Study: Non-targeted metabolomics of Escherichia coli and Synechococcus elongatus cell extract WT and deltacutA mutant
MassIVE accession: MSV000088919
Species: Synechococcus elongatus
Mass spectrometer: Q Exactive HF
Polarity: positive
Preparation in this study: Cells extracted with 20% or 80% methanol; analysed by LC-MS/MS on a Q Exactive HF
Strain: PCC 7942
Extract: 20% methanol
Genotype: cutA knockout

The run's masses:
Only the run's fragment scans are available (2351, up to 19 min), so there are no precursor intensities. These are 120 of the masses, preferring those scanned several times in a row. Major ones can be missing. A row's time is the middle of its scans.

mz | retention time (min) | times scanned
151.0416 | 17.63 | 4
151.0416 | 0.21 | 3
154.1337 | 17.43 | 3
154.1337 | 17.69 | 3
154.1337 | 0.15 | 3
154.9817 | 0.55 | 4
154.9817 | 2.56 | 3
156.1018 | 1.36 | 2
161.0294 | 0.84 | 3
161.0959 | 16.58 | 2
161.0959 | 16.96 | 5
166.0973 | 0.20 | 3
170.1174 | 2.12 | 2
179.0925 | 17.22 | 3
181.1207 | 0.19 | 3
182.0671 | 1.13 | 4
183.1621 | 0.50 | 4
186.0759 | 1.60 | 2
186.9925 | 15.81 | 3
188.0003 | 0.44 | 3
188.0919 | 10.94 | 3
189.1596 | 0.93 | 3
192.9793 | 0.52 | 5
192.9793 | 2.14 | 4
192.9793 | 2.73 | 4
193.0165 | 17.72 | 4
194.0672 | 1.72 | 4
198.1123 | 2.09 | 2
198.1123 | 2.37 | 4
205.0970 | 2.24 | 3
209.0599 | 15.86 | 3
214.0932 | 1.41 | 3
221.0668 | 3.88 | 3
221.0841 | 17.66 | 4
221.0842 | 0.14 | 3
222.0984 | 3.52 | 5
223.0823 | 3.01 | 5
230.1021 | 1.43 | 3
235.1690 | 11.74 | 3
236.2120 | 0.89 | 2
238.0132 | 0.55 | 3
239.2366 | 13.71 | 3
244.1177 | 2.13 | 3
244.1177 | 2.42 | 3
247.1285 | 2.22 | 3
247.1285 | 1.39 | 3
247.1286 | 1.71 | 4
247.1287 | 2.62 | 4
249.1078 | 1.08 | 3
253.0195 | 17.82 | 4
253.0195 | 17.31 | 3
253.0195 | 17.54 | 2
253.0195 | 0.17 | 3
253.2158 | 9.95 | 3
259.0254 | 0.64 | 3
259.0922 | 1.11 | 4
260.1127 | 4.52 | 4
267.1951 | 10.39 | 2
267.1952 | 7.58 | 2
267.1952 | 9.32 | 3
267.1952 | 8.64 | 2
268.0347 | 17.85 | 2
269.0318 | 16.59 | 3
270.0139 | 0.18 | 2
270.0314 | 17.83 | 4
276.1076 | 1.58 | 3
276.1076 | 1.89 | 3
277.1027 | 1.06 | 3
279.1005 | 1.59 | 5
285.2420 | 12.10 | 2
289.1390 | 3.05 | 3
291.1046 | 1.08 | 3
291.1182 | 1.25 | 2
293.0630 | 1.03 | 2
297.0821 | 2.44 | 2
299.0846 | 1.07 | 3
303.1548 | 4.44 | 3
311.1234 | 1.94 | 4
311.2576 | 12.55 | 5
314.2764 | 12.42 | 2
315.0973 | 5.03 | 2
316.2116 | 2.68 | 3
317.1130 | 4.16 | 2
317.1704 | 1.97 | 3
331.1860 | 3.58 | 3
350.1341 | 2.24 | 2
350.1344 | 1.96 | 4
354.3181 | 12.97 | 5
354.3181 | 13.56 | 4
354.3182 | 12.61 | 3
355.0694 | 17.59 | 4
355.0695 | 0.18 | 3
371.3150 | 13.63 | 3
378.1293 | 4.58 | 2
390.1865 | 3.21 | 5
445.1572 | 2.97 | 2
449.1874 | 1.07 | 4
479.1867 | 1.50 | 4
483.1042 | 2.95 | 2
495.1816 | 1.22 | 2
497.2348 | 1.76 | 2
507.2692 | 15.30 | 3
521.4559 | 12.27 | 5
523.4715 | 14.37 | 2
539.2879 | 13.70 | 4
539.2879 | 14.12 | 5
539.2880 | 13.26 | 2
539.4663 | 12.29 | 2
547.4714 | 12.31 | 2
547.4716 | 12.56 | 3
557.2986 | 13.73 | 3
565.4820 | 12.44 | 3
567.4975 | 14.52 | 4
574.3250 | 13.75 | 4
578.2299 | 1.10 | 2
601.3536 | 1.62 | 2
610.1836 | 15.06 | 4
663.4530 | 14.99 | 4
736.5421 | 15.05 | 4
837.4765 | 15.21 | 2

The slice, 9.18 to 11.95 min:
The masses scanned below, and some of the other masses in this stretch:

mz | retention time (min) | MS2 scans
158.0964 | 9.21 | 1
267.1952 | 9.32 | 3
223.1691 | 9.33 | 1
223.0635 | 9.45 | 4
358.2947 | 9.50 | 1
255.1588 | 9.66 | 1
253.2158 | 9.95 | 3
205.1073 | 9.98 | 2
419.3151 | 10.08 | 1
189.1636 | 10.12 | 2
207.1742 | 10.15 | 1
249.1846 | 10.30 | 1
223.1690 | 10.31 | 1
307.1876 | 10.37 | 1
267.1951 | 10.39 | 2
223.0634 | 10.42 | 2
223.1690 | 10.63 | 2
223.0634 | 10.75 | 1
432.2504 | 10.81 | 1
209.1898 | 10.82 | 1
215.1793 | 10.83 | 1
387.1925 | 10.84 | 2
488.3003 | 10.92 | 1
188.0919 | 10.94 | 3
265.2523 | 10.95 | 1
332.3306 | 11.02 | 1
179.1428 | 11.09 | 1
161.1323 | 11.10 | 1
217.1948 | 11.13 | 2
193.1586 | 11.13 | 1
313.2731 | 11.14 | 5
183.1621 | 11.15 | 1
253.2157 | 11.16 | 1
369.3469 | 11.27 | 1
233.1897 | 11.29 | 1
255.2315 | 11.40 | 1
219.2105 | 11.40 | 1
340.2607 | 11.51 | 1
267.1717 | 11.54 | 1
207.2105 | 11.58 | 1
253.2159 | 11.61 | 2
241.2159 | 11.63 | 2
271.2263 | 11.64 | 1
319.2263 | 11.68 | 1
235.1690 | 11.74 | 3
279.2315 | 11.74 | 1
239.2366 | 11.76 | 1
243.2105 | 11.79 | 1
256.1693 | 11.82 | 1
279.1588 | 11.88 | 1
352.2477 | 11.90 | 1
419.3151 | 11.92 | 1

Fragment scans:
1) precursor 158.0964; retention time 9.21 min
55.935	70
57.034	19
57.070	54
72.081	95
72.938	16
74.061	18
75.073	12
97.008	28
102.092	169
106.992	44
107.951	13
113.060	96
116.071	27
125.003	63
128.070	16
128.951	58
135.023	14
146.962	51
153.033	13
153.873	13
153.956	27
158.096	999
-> Formula: undetermined. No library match.

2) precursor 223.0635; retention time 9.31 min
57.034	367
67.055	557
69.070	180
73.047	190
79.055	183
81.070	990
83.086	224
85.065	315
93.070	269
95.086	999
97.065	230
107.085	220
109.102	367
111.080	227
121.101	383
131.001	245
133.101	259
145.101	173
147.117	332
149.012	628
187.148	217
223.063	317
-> Small ions: 111.080 C7H11O+, 107.085 C8H11+, 97.065 C6H9O+, 95.086 C7H11+, 93.070 C7H9+, 85.065 C5H9O+, 83.086 C6H11+, 81.070 C6H9+, 79.055 C6H7+. Formula: undetermined. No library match.

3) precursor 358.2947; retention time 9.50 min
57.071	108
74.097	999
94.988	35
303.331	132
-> Best ion formula, uncertain: C20H40NO4+.
Peak formulas, by exact mass: m/z 57.071 C4H9+; m/z 74.097 C4H12N+

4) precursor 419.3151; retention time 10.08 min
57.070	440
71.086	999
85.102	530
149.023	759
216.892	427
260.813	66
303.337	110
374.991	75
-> Small ions: 149.023 C8H5O3+, 85.102 C6H13+. Formula: undetermined. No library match.

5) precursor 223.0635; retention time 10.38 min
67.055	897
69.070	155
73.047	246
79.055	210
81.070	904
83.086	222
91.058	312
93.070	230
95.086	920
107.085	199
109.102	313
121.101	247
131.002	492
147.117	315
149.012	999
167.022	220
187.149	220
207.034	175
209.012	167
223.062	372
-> Small ions: 107.085 C8H11+, 95.086 C7H11+, 83.086 C6H11+, 69.070 C5H9+. Formula: undetermined. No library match.

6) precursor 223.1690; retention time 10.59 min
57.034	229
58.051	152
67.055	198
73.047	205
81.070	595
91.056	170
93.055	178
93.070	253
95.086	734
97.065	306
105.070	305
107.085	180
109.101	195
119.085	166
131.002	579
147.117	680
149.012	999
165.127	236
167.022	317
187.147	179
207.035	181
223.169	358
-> Composition C14H23O2+; not identified further.
Peak formulas, by exact mass: m/z 57.034 C3H5O+ (loss of C11H18O); m/z 67.055 C5H7+ (loss of C9H16O2); m/z 81.070 C6H9+ (loss of C8H14O2); m/z 93.070 C7H9+ (loss of C7H14O2); m/z 95.086 C7H11+ (loss of C7H12O2); m/z 97.065 C6H9O+ (loss of C8H14O); m/z 105.070 C8H9+ (loss of C6H14O2); m/z 107.085 C8H11+ (loss of C6H12O2); m/z 109.101 C8H13+ (loss of C6H10O2); m/z 119.085 C9H11+ (loss of C5H12O2); m/z 147.117 C11H15+ (loss of C3H8O2); m/z 165.127 C11H17O+ (loss of C3H6O); m/z 223.169 precursor

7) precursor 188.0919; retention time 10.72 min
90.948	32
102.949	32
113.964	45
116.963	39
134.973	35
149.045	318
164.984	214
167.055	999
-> Likely siloxane background ion.

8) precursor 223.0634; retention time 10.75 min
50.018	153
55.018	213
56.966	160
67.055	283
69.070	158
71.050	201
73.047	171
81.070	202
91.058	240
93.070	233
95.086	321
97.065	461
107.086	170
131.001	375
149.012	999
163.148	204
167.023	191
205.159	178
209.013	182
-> Small ions: 107.086 C8H11+, 97.065 C6H9O+, 93.070 C7H9+, 81.070 C6H9+, 67.055 C5H7+. Formula: undetermined. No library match.

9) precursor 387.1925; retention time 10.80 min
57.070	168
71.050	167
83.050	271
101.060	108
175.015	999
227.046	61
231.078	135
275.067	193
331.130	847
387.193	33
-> Best ion formula, uncertain: C21H27N2O5+.
Peak formulas, by exact mass: m/z 57.070 C4H9+; m/z 71.050 C4H7O+; m/z 83.050 C5H7O+; m/z 101.060 C5H9O2+; m/z 275.067 C13H11N2O5+ (loss of C8H16); m/z 331.130 C17H19N2O5+ (loss of C4H8); m/z 387.193 precursor

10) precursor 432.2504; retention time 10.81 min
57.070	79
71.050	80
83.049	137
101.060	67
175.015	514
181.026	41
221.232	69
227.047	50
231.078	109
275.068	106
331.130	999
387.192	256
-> Small ions: 101.060 C5H9O2+, 83.049 C5H7O+. Formula: undetermined. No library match.

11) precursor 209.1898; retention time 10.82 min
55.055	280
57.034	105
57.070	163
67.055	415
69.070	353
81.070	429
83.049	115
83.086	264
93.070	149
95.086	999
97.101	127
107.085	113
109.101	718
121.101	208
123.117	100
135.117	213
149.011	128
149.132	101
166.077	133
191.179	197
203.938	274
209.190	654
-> C14H25O+; most likely C14H26O2 as [M+H-H2O]+. No structure assigned.
Peak formulas, by exact mass: m/z 55.055 C4H7+ (loss of C10H18O); m/z 57.034 C3H5O+ (loss of C11H20); m/z 57.070 C4H9+ (loss of C10H16O); m/z 67.055 C5H7+ (loss of C9H18O); m/z 69.070 C5H9+ (loss of C9H16O); m/z 81.070 C6H9+ (loss of C8H16O); m/z 83.049 C5H7O+ (loss of C9H18); m/z 83.086 C6H11+ (loss of C8H14O); m/z 93.070 C7H9+ (loss of C7H16O); m/z 95.086 C7H11+ (loss of C7H14O); m/z 97.101 C7H13+ (loss of C7H12O); m/z 107.085 C8H11+ (loss of C6H14O); m/z 109.101 C8H13+ (loss of C6H12O); m/z 121.101 C9H13+ (loss of C5H12O); m/z 123.117 C9H15+ (loss of C5H10O); m/z 135.117 C10H15+ (loss of C4H10O); m/z 149.132 C11H17+ (loss of C3H8O); m/z 191.179 C14H23+ (loss of H2O); m/z 209.190 precursor

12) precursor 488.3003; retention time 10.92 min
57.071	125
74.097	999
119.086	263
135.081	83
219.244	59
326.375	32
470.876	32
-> Formula candidates: C28H42NO6+, score 0.68. If C28H42NO6+: fragments: 135.081 C9H11O+, 119.086 C9H11+, 74.097 C4H12N+, 57.071 C4H9+. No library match.

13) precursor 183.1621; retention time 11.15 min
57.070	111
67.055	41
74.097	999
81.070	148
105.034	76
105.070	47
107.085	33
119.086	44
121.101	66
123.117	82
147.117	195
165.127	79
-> Small ions: 123.117 C9H15+, 74.097 C4H12N+. Formula: undetermined. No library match.

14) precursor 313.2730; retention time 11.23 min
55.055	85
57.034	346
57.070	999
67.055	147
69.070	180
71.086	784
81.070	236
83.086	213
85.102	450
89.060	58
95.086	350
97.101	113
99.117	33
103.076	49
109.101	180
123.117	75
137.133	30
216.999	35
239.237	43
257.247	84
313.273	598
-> Probably MG 16:0, C19H38O4, as [M+H-H2O]+.
Peak formulas, by exact mass: m/z 55.055 C4H7+; m/z 57.034 C3H5O+; m/z 57.070 C4H9+; m/z 67.055 C5H7+; m/z 69.070 C5H9+; m/z 71.086 C5H11+; m/z 81.070 C6H9+; m/z 83.086 C6H11+; m/z 85.102 C6H13+; m/z 95.086 C7H11+; m/z 97.101 C7H13+; m/z 103.076 C5H11O2+; m/z 109.101 C8H13+; m/z 123.117 C9H15+ (loss of C10H22O3); m/z 239.237 C16H31O+ (loss of C3H6O2); m/z 257.247 C16H33O2+ (loss of C3H4O); m/z 313.273 precursor

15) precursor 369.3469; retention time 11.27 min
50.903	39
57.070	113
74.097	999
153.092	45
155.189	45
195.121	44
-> Best ion formula, uncertain: C22H45N2O2+.
Peak formulas, by exact mass: m/z 57.070 C4H9+; m/z 74.097 C4H12N+; m/z 153.092 C9H13O2+

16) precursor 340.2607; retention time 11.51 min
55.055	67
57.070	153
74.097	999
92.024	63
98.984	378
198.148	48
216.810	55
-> Small ions: 74.097 C4H12N+, 55.055 C4H7+. Formula: undetermined. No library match.

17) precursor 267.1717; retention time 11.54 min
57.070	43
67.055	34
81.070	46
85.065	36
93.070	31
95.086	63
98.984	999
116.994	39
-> [M+H]+ of C12H27O4P, probably Tributyl phosphate, CCCCOP(=O)(OCCCC)OCCCC. Class: Organic phosphoric acids and derivatives.
Ranked candidates for C12H27O4P [M+H]+: Tributyl phosphate, CCCCOP(=O)(OCCCC)OCCCC, p=0.88; none of these, p=0.12
Peak formulas, by exact mass: m/z 57.070 C4H9+ (piece *CCCC); m/z 81.070 C6H9+; m/z 95.086 C7H11+; m/z 98.984 H4O4P+ (loss of C12H24)

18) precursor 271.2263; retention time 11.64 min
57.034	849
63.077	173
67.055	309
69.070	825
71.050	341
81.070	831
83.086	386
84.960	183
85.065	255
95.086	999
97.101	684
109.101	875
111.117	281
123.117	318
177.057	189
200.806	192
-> Composition C16H31O3+; not identified further. A better scan would help confirm this.
Peak formulas, by exact mass: m/z 57.034 C3H5O+; m/z 67.055 C5H7+; m/z 69.070 C5H9+; m/z 71.050 C4H7O+; m/z 81.070 C6H9+ (loss of C10H22O3); m/z 83.086 C6H11+ (loss of C10H20O3); m/z 85.065 C5H9O+ (loss of C11H22O2); m/z 95.086 C7H11+ (loss of C9H20O3); m/z 97.101 C7H13+ (loss of C9H18O3); m/z 109.101 C8H13+ (loss of C8H18O3); m/z 111.117 C8H15+ (loss of C8H16O3); m/z 123.117 C9H15+ (loss of C7H16O3)

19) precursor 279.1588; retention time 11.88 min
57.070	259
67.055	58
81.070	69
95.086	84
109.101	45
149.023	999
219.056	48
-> [M+H]+ of C16H22O4; probably Dibutyl phthalate, CCCCOC(=O)c1ccccc1C(=O)OCCCC or a near isomer. Class: Benzene and substituted derivatives.
Peak formulas, by exact mass: m/z 57.070 C4H9+; m/z 67.055 C5H7+; m/z 81.070 C6H9+ (loss of C10H14O4); m/z 95.086 C7H11+ (loss of C9H12O4); m/z 109.101 C8H13+ (loss of C8H10O4); m/z 149.023 C8H5O3+ (loss of C8H18O)

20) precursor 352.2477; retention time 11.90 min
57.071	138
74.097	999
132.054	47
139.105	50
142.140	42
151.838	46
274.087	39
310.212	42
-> Best ion formula, uncertain: C20H34NO4+.
Peak formulas, by exact mass: m/z 57.071 C4H9+; m/z 74.097 C4H12N+

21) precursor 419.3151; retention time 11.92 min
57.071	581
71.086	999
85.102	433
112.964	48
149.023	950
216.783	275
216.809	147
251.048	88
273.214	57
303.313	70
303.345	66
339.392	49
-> Small ions: 149.023 C8H5O3+, 85.102 C6H13+. Formula: undetermined. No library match.

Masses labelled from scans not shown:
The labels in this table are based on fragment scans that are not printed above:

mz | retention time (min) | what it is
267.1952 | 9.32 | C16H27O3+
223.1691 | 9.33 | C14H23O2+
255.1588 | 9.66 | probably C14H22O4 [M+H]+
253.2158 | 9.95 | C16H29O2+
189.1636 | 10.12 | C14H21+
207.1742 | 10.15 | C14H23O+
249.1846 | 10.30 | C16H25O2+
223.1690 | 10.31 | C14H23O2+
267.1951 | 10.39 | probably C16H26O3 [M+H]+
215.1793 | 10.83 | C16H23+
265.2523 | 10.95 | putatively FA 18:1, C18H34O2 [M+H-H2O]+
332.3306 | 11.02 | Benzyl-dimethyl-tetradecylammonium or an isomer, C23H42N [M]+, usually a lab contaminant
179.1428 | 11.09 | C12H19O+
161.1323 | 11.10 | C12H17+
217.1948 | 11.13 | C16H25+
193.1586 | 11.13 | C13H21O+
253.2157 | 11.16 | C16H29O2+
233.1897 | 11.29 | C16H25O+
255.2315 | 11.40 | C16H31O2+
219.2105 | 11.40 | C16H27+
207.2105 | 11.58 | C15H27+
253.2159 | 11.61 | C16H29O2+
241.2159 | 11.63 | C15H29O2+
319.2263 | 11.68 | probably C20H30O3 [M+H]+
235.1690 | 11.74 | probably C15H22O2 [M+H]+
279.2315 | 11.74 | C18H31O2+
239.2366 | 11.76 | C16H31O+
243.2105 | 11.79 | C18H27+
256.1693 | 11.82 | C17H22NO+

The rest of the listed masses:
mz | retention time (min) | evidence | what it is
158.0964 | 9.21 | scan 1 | not assigned
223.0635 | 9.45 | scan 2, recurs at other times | not assigned (perhaps background, or a peak's tail)
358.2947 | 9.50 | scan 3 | tentatively C20H40NO4+
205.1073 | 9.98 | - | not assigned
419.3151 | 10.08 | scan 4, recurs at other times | not assigned (perhaps background, or a peak's tail)
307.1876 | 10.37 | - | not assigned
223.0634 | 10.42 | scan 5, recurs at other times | not assigned (perhaps background, or a peak's tail)
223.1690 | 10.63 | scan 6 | C14H23O2+
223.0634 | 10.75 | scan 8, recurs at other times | not assigned (perhaps background, or a peak's tail)
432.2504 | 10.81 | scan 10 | not assigned
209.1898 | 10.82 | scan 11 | probably C14H26O2 [M+H-H2O]+
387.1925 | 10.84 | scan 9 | tentatively C21H27N2O5+
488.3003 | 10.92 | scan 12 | not assigned
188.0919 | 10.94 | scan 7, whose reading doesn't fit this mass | not assigned
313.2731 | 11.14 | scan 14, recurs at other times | likely MG 16:0, C19H38O4 [M+H-H2O]+ (perhaps background, or a peak's tail)
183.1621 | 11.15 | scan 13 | not assigned
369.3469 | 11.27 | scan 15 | tentatively C22H45N2O2+
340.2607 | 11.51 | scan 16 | not assigned
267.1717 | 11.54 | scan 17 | likely Tributyl phosphate, C12H27O4P [M+H]+, usually a lab contaminant
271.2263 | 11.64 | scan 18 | probably C16H31O3+
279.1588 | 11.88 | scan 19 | likely Dibutyl phthalate or an isomer, C16H22O4 [M+H]+, usually a lab contaminant
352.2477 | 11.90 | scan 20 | tentatively C20H34NO4+
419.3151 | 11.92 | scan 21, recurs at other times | not assigned (perhaps background, or a peak's tail)